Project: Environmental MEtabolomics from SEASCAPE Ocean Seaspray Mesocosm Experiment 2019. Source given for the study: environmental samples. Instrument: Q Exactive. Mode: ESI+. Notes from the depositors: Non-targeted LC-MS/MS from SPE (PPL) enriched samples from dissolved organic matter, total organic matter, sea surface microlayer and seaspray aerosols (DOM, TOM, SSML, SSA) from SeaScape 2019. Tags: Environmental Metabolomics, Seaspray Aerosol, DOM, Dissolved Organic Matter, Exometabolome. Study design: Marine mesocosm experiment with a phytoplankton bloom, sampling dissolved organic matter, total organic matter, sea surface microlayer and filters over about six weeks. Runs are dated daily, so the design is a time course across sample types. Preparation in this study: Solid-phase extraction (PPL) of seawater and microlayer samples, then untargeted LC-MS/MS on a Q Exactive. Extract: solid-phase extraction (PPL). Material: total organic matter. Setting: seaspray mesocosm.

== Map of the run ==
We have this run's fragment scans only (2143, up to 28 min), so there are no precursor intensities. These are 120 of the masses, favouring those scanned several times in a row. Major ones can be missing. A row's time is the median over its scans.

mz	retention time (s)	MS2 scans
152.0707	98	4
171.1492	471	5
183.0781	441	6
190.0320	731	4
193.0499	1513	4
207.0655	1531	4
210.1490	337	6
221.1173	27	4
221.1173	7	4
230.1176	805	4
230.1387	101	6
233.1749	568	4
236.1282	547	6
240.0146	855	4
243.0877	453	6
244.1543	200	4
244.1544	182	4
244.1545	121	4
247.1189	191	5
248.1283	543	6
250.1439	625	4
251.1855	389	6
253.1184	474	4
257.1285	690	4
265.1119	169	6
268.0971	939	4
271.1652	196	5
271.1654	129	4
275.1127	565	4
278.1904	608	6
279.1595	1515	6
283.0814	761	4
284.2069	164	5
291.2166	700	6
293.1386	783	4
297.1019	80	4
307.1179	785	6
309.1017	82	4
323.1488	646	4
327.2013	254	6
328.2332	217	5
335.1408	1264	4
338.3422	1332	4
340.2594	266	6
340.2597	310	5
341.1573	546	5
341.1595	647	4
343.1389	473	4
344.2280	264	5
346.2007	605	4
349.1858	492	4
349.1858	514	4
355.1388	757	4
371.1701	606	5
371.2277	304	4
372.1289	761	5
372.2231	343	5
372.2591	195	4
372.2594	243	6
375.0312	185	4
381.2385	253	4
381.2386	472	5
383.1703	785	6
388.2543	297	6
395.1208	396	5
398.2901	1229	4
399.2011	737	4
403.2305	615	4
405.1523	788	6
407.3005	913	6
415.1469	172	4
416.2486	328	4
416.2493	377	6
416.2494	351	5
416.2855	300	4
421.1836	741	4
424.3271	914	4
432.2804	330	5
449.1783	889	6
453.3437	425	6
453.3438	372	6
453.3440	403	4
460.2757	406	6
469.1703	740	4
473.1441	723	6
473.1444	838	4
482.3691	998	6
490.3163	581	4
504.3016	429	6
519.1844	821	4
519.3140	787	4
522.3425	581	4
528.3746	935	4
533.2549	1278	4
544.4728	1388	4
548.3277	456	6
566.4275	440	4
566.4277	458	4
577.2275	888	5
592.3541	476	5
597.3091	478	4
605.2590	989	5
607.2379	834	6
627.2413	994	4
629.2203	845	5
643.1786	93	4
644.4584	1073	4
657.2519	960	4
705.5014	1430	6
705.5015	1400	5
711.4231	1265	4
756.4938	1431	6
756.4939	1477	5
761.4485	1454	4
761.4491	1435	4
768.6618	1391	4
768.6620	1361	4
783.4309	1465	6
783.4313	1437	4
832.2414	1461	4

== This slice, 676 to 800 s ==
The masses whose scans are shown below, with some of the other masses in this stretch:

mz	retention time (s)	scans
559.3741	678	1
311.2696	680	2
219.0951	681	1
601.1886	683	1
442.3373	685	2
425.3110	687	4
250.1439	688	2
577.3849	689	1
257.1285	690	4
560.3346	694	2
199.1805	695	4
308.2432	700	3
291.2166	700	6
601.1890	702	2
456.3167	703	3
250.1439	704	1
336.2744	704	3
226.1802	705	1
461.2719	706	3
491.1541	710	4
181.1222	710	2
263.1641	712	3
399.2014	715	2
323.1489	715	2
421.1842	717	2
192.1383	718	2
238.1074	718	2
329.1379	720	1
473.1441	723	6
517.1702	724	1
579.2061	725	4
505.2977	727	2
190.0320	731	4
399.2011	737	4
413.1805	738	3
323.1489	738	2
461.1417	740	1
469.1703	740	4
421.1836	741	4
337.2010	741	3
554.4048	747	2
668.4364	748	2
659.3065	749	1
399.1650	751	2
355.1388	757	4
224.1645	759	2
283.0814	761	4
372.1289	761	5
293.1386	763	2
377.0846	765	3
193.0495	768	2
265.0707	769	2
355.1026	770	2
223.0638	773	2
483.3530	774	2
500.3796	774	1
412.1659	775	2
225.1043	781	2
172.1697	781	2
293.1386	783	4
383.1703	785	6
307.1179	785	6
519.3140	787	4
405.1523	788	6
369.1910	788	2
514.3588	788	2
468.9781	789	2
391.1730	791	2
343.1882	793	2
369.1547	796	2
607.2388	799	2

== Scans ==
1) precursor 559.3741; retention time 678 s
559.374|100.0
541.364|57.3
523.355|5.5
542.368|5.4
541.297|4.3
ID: Tentative composition C32H51N2O6+.
Peaks:
559.374 C32H51N2O6+ precursor
541.364 C32H49N2O5+ (H2O lost)
523.355 C32H47N2O4+ (2 H2O lost)
Ranked candidates for C32H50N2O6 [M+H]+:
CC1CC(C)CC(C)C(O)C(C#N)=CC=CCC(C2CCCC2C(=O)N2CCOCC2)OC(=O)CC(O)C(C)C1: 0.12
CC1(C)CC(C(CC(=O)O)NC(=O)CON=C2C=C3CCC4C(CCC5(C)C4CCC5(C)O)C3(C)CC2)CCO1: 0.04
something else: 0.84

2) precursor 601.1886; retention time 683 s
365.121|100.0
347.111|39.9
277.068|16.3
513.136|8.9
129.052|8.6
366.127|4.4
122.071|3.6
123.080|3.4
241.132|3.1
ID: [M+Na]+ of C28H34O13, probably O=C(OCCOCCO)c1ccccc1C(=O)OCCOCCOC(=O)c1ccccc1C(=O)OCCOCCO. Likely class: Carboxylic acids and derivatives.
Peaks:
513.136 C24H26NaO11+ (C4H8O2 lost)
365.121 C16H22NaO8+
347.111 C16H20NaO7+
277.068 C12H14NaO6+
129.052 C4H10NaO3+
Ranked candidates for C28H34O13 [M+Na]+:
O=C(OCCOCCO)c1ccccc1C(=O)OCCOCCOC(=O)c1ccccc1C(=O)OCCOCCO: 0.72
something else: 0.28

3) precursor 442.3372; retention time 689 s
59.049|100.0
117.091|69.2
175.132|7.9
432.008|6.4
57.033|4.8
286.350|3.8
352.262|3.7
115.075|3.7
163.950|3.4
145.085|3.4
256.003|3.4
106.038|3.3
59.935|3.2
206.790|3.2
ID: [M+NH4]+ of C21H44O8, probably PPG (7), CC(O)COC(C)COC(C)COC(C)COC(C)COC(C)COC(C)CO. Likely class: Organooxygen compounds.
Peaks:
175.132 C9H19O3+
117.091 C6H13O2+
59.049 C3H7O+
57.033 C3H5O+
Ranked candidates for C21H44O8 [M+NH4]+:
PPG (7), CC(O)COC(C)COC(C)COC(C)COC(C)COC(C)COC(C)CO: 0.83
CC(O)COCC(C)OCC(C)OCC(C)OCC(C)OCC(C)OCC(C)O: 0.03
something else: 0.14

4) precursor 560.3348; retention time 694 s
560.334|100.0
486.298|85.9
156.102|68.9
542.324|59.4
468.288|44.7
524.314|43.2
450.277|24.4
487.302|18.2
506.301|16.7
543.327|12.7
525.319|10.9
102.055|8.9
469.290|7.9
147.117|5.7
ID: Tentative formulas, best first: C30H46N3O7+ 0.09. Neutral losses: H2O to 542.324, 2 H2O to 524.314. Fragments with one fitting formula: 156.102 C8H14NO2+, 147.117 C11H15+, 102.055 C4H8NO2+.

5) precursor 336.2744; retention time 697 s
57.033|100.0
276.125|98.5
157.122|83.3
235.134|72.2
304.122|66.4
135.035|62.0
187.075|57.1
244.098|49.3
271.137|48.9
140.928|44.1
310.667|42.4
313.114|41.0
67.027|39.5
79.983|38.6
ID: The ion is C17H38NO5+. This scan alone may not settle the call.

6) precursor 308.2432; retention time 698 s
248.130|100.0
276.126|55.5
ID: Tentative composition C15H34NO5+. Another ion of the same compound would help confirm this.

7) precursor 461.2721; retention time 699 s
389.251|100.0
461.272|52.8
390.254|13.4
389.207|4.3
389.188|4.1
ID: Ion C21H42NaO9+, likely [M+Na]+ of C21H42O9; structure open.
Peaks:
461.272 C21H42NaO9+ precursor
389.251 C18H38NaO7+ (C3H4O2 lost)
Ranked candidates for C21H42O9 [M+Na]+:
CC(O)COC(C)COC(C)COC(C)COC(C)COC(C)COCCC(=O)O: 0.24
CC(O)COC(C)COC(C)COC(C)COC(C)COC(C)COC(C)C(=O)O (in silico): 0.11
something else: 0.65

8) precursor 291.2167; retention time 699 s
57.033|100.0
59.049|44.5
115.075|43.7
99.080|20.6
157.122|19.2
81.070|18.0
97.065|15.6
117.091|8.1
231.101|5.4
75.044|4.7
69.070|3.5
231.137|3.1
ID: [M+H]+ of C15H30O5; a weak lead is C=CCOCC(C)OCC(C)OCC(C)OCC(C)O or something close to it.
Peaks:
157.122 C9H17O2+
117.091 C6H13O2+
115.075 C6H11O2+
99.080 C6H11O+
97.065 C6H9O+
81.070 C6H9+
75.044 C3H7O2+
59.049 C3H7O+
57.033 C3H5O+
Ranked candidates for C15H30O5 [M+H]+:
C=CCOCC(C)OCC(C)OCC(C)OCC(C)O: 0.40
2-[2-[2-(2-prop-2-enoxypropoxy)propoxy]propoxy]propan-1-ol, C=CCOC(C)COC(C)COC(C)COC(C)CO: 0.18
something else: 0.42

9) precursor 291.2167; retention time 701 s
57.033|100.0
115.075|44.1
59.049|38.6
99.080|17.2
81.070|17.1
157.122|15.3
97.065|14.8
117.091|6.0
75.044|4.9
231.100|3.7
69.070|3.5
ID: [M+H]+ of C15H30O5; a weak lead is C=CCOCC(C)OCC(C)OCC(C)OCC(C)O or something close to it.
Peaks:
157.122 C9H17O2+
117.091 C6H13O2+
115.075 C6H11O2+
99.080 C6H11O+
97.065 C6H9O+
81.070 C6H9+
75.044 C3H7O2+
59.049 C3H7O+
57.033 C3H5O+
Ranked candidates for C15H30O5 [M+H]+:
C=CCOCC(C)OCC(C)OCC(C)OCC(C)O: 0.40
2-[2-[2-(2-prop-2-enoxypropoxy)propoxy]propoxy]propan-1-ol, C=CCOC(C)COC(C)COC(C)COC(C)CO: 0.18
something else: 0.42

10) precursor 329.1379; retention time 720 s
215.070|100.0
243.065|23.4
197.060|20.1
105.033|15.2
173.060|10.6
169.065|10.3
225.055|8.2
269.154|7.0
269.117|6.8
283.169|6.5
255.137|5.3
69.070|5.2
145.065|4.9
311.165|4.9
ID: Ion C19H21O5+, likely [M+H]+ of C19H20O5; structure open.
Peaks:
269.117 C17H17O3+ (C2H4O2 lost)
243.065 C14H11O4+ (C5H10O lost)
225.055 C14H9O3+
215.070 C13H11O3+
197.060 C13H9O2+
173.060 C11H9O2+
169.065 C12H9O+
145.065 C10H9O+
105.033 C7H5O+
69.070 C5H9+

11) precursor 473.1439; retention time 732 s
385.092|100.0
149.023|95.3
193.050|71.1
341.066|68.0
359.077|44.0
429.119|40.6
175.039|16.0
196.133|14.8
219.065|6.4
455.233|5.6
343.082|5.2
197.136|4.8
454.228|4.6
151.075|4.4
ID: [M+H]+ of C24H24O10; a weak lead is O=C1OCCOCCOC(=O)c2cccc(c2)C(=O)OCCOCCOC(=O)c2cccc1c2 or something close to it. Likely class: Carboxylic acids and derivatives.
Peaks:
429.119 C22H21O9+ (C2H4O lost)
385.092 C20H17O8+ (C4H8O2 lost)
359.077 C18H15O8+
343.082 C18H15O7+
341.066 C18H13O7+
219.065 C12H11O4+
193.050 C10H9O4+
175.039 C10H7O3+
151.075 C9H11O2+
149.023 C8H5O3+

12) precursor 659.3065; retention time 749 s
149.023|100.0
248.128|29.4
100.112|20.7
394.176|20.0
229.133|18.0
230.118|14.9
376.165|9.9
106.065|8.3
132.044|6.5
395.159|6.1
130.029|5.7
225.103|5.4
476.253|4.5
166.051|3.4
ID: Fragments with one fitting formula: 106.065 C7H8N+, 100.112 C6H14N+.

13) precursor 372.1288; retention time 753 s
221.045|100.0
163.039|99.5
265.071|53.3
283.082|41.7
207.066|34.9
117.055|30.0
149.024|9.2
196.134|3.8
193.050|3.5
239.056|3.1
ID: Ion C16H22NO9+, likely [M+NH4]+ of C16H18O9; structure open.
Peaks:
283.082 C13H15O7+ (C3H7NO2 lost)
265.071 C13H13O6+
221.045 C11H9O5+
207.066 C11H11O4+
163.039 C9H7O3+
149.024 C8H5O3+
117.055 C5H9O3+

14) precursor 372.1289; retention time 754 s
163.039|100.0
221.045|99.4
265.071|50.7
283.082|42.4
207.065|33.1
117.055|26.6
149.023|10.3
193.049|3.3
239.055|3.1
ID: Ion C16H22NO9+, likely [M+NH4]+ of C16H18O9; structure open.
Peaks:
283.082 C13H15O7+ (C3H7NO2 lost)
265.071 C13H13O6+
221.045 C11H9O5+
207.065 C11H11O4+
163.039 C9H7O3+
149.023 C8H5O3+
117.055 C5H9O3+

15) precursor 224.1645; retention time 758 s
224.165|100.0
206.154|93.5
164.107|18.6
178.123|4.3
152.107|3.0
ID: Ion C13H22NO2+, likely [M+H]+ of C13H21NO2; structure open.
Peaks:
224.165 C13H22NO2+ precursor
206.154 C13H20NO+ (H2O lost)
178.123 C11H16NO+ (C2H6O lost)
164.107 C10H14NO+ (C3H8O lost)

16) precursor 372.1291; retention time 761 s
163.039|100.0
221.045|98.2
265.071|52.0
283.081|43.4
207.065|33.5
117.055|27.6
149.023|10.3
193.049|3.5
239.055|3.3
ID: Ion C16H22NO9+, likely [M+NH4]+ of C16H18O9; structure open.
Peaks:
283.081 C13H15O7+ (C3H7NO2 lost)
265.071 C13H13O6+
221.045 C11H9O5+
207.065 C11H11O4+
163.039 C9H7O3+
149.023 C8H5O3+
117.055 C5H9O3+

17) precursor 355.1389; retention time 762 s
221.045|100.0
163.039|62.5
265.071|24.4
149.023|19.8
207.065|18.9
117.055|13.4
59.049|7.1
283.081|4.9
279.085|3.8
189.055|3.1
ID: Ion C17H23O8+, likely [M+H]+ of C17H22O8; structure open. Likely class: Benzene and substituted derivatives.
Peaks:
283.081 C13H15O7+ (C4H8O lost)
265.071 C13H13O6+ (C4H10O2 lost)
221.045 C11H9O5+
207.065 C11H11O4+
163.039 C9H7O3+
149.023 C8H5O3+
117.055 C5H9O3+
59.049 C3H7O+

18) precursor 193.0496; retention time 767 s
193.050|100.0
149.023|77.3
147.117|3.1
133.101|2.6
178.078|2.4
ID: The ion is C10H9O4+.
Peaks:
193.050 C10H9O4+ precursor
149.023 C8H5O3+ (C2H4O lost)
Ranked candidates:
4-[(2-hydroxyethoxy)carbonyl]benzoic acid, O=C(O)c1ccc(C(=O)OCCO)cc1 as [M+H-H2O]+: 0.14
3,4-dihydro-2,5-benzodioxocine-1,6-dione, O=C1OCCOC(=O)c2ccccc21 as [M+H]+: 0.09
3,6-dioxabicyclo[6.3.1]dodeca-1(12),8,10-triene-2,7-dione, O=C1OCCOC(=O)c2cccc1c2 as [M+H]+: 0.07
3,6-dioxabicyclo[6.2.2]dodeca-1(10),8,11-triene-2,7-dione, O=C1OCCOC(=O)c2ccc1cc2 as [M+H]+: 0.05
something else: 0.65

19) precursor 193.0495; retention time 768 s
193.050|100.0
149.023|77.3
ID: The ion is C10H9O4+.
Peaks:
193.050 C10H9O4+ precursor
149.023 C8H5O3+ (C2H4O lost)
Ranked candidates:
4-[(2-hydroxyethoxy)carbonyl]benzoic acid, O=C(O)c1ccc(C(=O)OCCO)cc1 as [M+H-H2O]+: 0.14
3,4-dihydro-2,5-benzodioxocine-1,6-dione, O=C1OCCOC(=O)c2ccccc21 as [M+H]+: 0.09
3,6-dioxabicyclo[6.3.1]dodeca-1(12),8,10-triene-2,7-dione, O=C1OCCOC(=O)c2cccc1c2 as [M+H]+: 0.07
3,6-dioxabicyclo[6.2.2]dodeca-1(10),8,11-triene-2,7-dione, O=C1OCCOC(=O)c2ccc1cc2 as [M+H]+: 0.05
something else: 0.65

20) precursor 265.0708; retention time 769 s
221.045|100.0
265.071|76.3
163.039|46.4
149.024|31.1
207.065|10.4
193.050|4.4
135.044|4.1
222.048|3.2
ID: The ion is C13H13O6+.
Peaks:
265.071 C13H13O6+ precursor
221.045 C11H9O5+ (C2H4O lost)
207.065 C11H11O4+ (C2H2O2 lost)
193.050 C10H9O4+ (C3H4O2 lost)
163.039 C9H7O3+
149.024 C8H5O3+
135.044 C8H7O2+

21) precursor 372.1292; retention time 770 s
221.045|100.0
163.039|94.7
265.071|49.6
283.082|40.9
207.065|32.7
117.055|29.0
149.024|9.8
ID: Ion C16H22NO9+, likely [M+NH4]+ of C16H18O9; structure open.
Peaks:
283.082 C13H15O7+ (C3H7NO2 lost)
265.071 C13H13O6+
221.045 C11H9O5+
207.065 C11H11O4+
163.039 C9H7O3+
149.024 C8H5O3+
117.055 C5H9O3+

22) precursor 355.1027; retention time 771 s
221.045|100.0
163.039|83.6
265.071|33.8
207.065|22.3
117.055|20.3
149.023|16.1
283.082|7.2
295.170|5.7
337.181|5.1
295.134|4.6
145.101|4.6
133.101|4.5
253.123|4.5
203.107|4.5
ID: Ion C16H19O9+, likely [M+H]+ of C16H18O9; structure open.
Peaks:
283.082 C13H15O7+ (C3H4O2 lost)
265.071 C13H13O6+ (C3H6O3 lost)
221.045 C11H9O5+
207.065 C11H11O4+
203.107 C13H15O2+
163.039 C9H7O3+
149.023 C8H5O3+
145.101 C11H13+
133.101 C10H13+
117.055 C5H9O3+

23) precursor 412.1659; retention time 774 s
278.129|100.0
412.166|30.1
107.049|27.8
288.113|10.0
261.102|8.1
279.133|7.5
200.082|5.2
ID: [M+H]+ of Coelenteramide (C25H21N3O3); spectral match. OC(Cc1ccc(O)cc1)=Nc1ncc(-c2ccc(O)cc2)nc1Cc1ccccc1 Regioisomers cannot be ruled out by MS2. Belongs to Benzenoids > Benzene and substituted derivatives.
Peaks:
412.166 C25H22N3O3+ precursor
288.113 C18H14N3O+
278.129 C17H16N3O+
261.102 C17H13N2O+ (piece *c1ncc(-c2ccc(O)cc2)nc1Cc1ccccc1)
200.082 C11H10N3O+
107.049 C7H7O+ hydroxybenzyl

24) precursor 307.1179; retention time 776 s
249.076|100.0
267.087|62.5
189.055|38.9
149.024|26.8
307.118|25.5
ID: Tentative composition C16H19O6+.
Peaks:
307.118 C16H19O6+ precursor
267.087 C13H15O6+ (C3H4 lost)
249.076 C13H13O5+ (C3H6O lost)
189.055 C11H9O3+
149.024 C8H5O3+

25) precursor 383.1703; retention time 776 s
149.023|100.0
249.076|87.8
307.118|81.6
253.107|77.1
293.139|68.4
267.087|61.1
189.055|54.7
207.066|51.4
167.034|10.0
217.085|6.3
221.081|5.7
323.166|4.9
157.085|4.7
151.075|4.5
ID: Ion C19H27O8+, likely [M+H]+ of C19H26O8; structure open. Likely class: Benzene and substituted derivatives.
Peaks:
307.118 C16H19O6+ (C3H8O2 lost)
293.139 C16H21O5+ (C3H6O3 lost)
267.087 C13H15O6+
253.107 C13H17O5+
249.076 C13H13O5+
221.081 C12H13O4+
217.085 C13H13O3+
207.066 C11H11O4+
189.055 C11H9O3+
167.034 C8H7O4+
157.085 C8H13O3+
151.075 C9H11O2+
149.023 C8H5O3+

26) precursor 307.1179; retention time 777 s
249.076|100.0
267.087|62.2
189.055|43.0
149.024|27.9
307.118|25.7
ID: Tentative composition C16H19O6+.
Peaks:
307.118 C16H19O6+ precursor
267.087 C13H15O6+ (C3H4 lost)
249.076 C13H13O5+ (C3H6O lost)
189.055 C11H9O3+
149.024 C8H5O3+

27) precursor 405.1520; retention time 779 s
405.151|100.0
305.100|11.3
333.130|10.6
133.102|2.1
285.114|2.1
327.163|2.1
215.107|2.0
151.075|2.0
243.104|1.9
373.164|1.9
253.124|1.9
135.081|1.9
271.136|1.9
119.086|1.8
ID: Appears at about the same time as scan 25, and together they fit one molecule, C19H26O8, as [M+H]+ there and [M+Na]+ here. That would make the ion C19H26NaO8+.
Peaks:
405.151 C19H26NaO8+ precursor
333.130 C16H22NaO6+ (C3H4O2 lost)
305.100 C14H18NaO6+
215.107 C14H15O2+
151.075 C9H11O2+
135.081 C9H11O+
133.102 C10H13+
119.086 C9H11+

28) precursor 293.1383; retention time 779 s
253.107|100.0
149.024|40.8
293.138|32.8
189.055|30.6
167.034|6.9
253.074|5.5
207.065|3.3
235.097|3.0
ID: Tentative composition C16H21O5+.
Peaks:
293.138 C16H21O5+ precursor
253.107 C13H17O5+ (C3H4 lost)
189.055 C11H9O3+
167.034 C8H7O4+
149.024 C8H5O3+

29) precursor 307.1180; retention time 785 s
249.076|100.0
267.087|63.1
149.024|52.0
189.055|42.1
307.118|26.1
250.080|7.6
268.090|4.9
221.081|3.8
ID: Tentative composition C16H19O6+.
Peaks:
307.118 C16H19O6+ precursor
267.087 C13H15O6+ (C3H4 lost)
249.076 C13H13O5+ (C3H6O lost)
189.055 C11H9O3+
149.024 C8H5O3+

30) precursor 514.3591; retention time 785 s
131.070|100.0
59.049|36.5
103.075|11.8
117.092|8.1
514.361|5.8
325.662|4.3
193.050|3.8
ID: Ion C24H52NO10+, likely [M+NH4]+ of C24H48O10; structure open.
Peaks:
514.361 C24H52NO10+ precursor
131.070 C6H11O3+
117.092 C6H13O2+
103.075 C5H11O2+
59.049 C3H7O+
Ranked candidates for C24H48O10 [M+NH4]+:
CC(O)COC(C)COC(C)COC(C)COC(C)COC(C)COC(C)COC(C)C(=O)O (in silico): 0.16
CC(O)COC(C)COC(C)COC(C)C(=O)OC(C)COC(C)COC(C)COC(C)CO: 0.08
CC(O)COC(C)COC(C)COC(C)COC(C)COC(C)COC(C)COCCC(=O)O: 0.04
something else: 0.72

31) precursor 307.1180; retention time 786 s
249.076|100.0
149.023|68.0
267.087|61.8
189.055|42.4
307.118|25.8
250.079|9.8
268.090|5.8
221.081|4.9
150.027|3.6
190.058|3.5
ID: Tentative composition C16H19O6+.
Peaks:
307.118 C16H19O6+ precursor
267.087 C13H15O6+ (C3H4 lost)
249.076 C13H13O5+ (C3H6O lost)
221.081 C12H13O4+ (C4H6O2 lost)
189.055 C11H9O3+
149.023 C8H5O3+

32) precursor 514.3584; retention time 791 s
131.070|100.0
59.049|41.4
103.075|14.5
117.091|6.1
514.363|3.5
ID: Ion C24H52NO10+, likely [M+NH4]+ of C24H48O10; structure open.
Peaks:
514.363 C24H52NO10+ precursor
131.070 C6H11O3+
117.091 C6H13O2+
103.075 C5H11O2+
59.049 C3H7O+
Ranked candidates for C24H48O10 [M+NH4]+:
CC(O)COC(C)COC(C)COC(C)COC(C)COC(C)COC(C)COC(C)C(=O)O (in silico): 0.16
CC(O)COC(C)COC(C)COC(C)C(=O)OC(C)COC(C)COC(C)COC(C)CO: 0.08
CC(O)COC(C)COC(C)COC(C)COC(C)COC(C)COC(C)COCCC(=O)O: 0.04
something else: 0.72

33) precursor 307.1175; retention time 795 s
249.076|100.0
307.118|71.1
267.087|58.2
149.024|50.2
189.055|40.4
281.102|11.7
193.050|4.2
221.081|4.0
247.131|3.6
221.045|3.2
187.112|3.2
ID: Tentative composition C16H19O6+.
Peaks:
307.118 C16H19O6+ precursor
281.102 C14H17O6+ (C2H2 lost)
267.087 C13H15O6+ (C3H4 lost)
249.076 C13H13O5+ (C3H6O lost)
193.050 C10H9O4+
189.055 C11H9O3+
149.024 C8H5O3+

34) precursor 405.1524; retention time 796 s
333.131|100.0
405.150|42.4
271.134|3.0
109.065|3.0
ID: This mass peaks at the same time as that of scan 25, and the two masses fit one molecule, C19H26O8, as [M+H]+ there and [M+Na]+ here. That would make the ion C19H26NaO8+.
Peaks:
405.150 C19H26NaO8+ precursor
333.131 C16H22NaO6+ (C3H4O2 lost)

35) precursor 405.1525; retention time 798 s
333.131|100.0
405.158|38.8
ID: This mass peaks at the same time as that of scan 25, and the two masses fit one molecule, C19H26O8, as [M+H]+ there and [M+Na]+ here. The ion is then C19H26NaO8+.
Peaks:
333.131 C16H22NaO6+ (C3H4O2 lost)

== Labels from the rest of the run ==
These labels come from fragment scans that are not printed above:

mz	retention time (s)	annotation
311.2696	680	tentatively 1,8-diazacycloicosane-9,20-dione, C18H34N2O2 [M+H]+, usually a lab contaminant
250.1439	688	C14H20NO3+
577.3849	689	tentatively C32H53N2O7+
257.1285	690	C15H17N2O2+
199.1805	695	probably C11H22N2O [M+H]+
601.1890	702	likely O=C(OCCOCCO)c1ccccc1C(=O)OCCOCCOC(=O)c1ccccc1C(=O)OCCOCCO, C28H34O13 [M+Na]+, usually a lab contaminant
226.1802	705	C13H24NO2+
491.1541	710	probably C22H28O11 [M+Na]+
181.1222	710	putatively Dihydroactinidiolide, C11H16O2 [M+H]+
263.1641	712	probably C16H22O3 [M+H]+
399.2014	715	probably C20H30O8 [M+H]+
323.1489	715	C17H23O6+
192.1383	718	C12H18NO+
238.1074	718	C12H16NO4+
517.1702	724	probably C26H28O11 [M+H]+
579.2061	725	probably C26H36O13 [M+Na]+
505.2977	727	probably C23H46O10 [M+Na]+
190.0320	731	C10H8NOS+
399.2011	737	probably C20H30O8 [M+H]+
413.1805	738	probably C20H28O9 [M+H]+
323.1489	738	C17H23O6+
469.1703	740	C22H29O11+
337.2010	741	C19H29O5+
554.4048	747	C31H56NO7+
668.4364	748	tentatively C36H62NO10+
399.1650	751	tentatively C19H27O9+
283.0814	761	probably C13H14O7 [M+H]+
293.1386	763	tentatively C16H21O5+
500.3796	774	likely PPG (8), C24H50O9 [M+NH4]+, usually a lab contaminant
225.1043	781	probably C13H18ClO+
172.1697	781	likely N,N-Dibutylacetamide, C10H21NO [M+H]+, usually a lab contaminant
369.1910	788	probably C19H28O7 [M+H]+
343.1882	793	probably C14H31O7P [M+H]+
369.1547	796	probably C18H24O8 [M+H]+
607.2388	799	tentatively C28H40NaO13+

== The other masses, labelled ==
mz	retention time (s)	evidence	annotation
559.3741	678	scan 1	tentatively C32H51N2O6+
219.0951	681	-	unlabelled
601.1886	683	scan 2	likely O=C(OCCOCCO)c1ccccc1C(=O)OCCOCCOC(=O)c1ccccc1C(=O)OCCOCCO, C28H34O13 [M+Na]+, usually a lab contaminant
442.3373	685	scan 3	likely PPG (7), C21H44O8 [M+NH4]+, usually a lab contaminant
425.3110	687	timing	probably [M+H]+ of the molecule that gives 442.3373 (likely PPG (7)), usually a lab contaminant
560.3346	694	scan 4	unlabelled
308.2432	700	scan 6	tentatively C15H34NO5+
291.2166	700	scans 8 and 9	tentatively C=CCOCC(C)OCC(C)OCC(C)OCC(C)O or an isomer, C15H30O5 [M+H]+, usually a lab contaminant
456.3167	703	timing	probably [M+NH4]+ of the molecule that gives 461.2719 (C21H42O9)
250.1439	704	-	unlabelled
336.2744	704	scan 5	probably C17H38NO5+
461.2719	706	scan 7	probably C21H42O9 [M+Na]+
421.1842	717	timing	probably [M+Na]+ of the molecule that gives 399.2014 (C20H30O8)
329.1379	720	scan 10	probably C19H20O5 [M+H]+
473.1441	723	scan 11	tentatively O=C1OCCOCCOC(=O)c2cccc(c2)C(=O)OCCOCCOC(=O)c2cccc1c2 or an isomer, C24H24O10 [M+H]+, usually a lab contaminant
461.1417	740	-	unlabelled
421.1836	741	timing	probably [M+Na]+ of the molecule that gives 399.2011 (C20H30O8)
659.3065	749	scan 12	unlabelled
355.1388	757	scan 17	probably C17H22O8 [M+H]+
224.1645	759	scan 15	probably C13H21NO2 [M+H]+
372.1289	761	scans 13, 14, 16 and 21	probably C16H18O9 [M+NH4]+
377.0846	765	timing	probably [M+Na]+ of the molecule that gives 355.1026 (C16H18O9)
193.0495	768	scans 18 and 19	C10H9O4+
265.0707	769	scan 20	C13H13O6+
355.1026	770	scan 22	probably C16H18O9 [M+H]+
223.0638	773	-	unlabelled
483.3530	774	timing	probably [M+H]+ of the molecule that gives 500.3796 (likely PPG (8)), usually a lab contaminant
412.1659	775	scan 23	putatively Coelenteramide, C25H21N3O3 [M+H]+
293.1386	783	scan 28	tentatively C16H21O5+
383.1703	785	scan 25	probably C19H26O8 [M+H]+
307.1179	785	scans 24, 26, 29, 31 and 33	tentatively C16H19O6+
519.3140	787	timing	probably [M+Na]+ of the molecule that gives 514.3588 (C24H48O10)
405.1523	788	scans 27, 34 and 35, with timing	probably [M+Na]+ of the molecule that gives 383.1703 (C19H26O8)
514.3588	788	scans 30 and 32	probably C24H48O10 [M+NH4]+
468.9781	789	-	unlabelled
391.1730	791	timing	probably [M+Na]+ of the molecule that gives 369.1910 (C19H28O7)

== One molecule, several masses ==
- At 685 s, 2 masses probably come from one molecule, likely PPG (7) (C21H44O8), usually a lab contaminant: 442.3373 [M+NH4]+ and 425.3110 [M+H]+.
- At 706 s, 2 masses probably come from one molecule, C21H42O9: 461.2719 [M+Na]+ and 456.3167 [M+NH4]+.
- At 715 s, 2 masses probably come from one molecule, C20H30O8: 399.2014 [M+H]+ and 421.1842 [M+Na]+.
- At 737 s, 2 masses probably come from one molecule, C20H30O8: 399.2011 [M+H]+ and 421.1836 [M+Na]+.
- At 770 s, 2 masses probably come from one molecule, C16H18O9: 355.1026 [M+H]+ and 377.0846 [M+Na]+.
- At 774 s, 2 masses probably come from one molecule, likely PPG (8) (C24H50O9), usually a lab contaminant: 500.3796 [M+NH4]+ and 483.3530 [M+H]+.
- At 785 s, 2 masses probably come from one molecule, C19H26O8: 383.1703 [M+H]+ and 405.1523 [M+Na]+.
- At 788 s, 2 masses probably come from one molecule, C19H28O7: 369.1910 [M+H]+ and 391.1730 [M+Na]+.
- At 788 s, 2 masses probably come from one molecule, C24H48O10: 514.3588 [M+NH4]+ and 519.3140 [M+Na]+.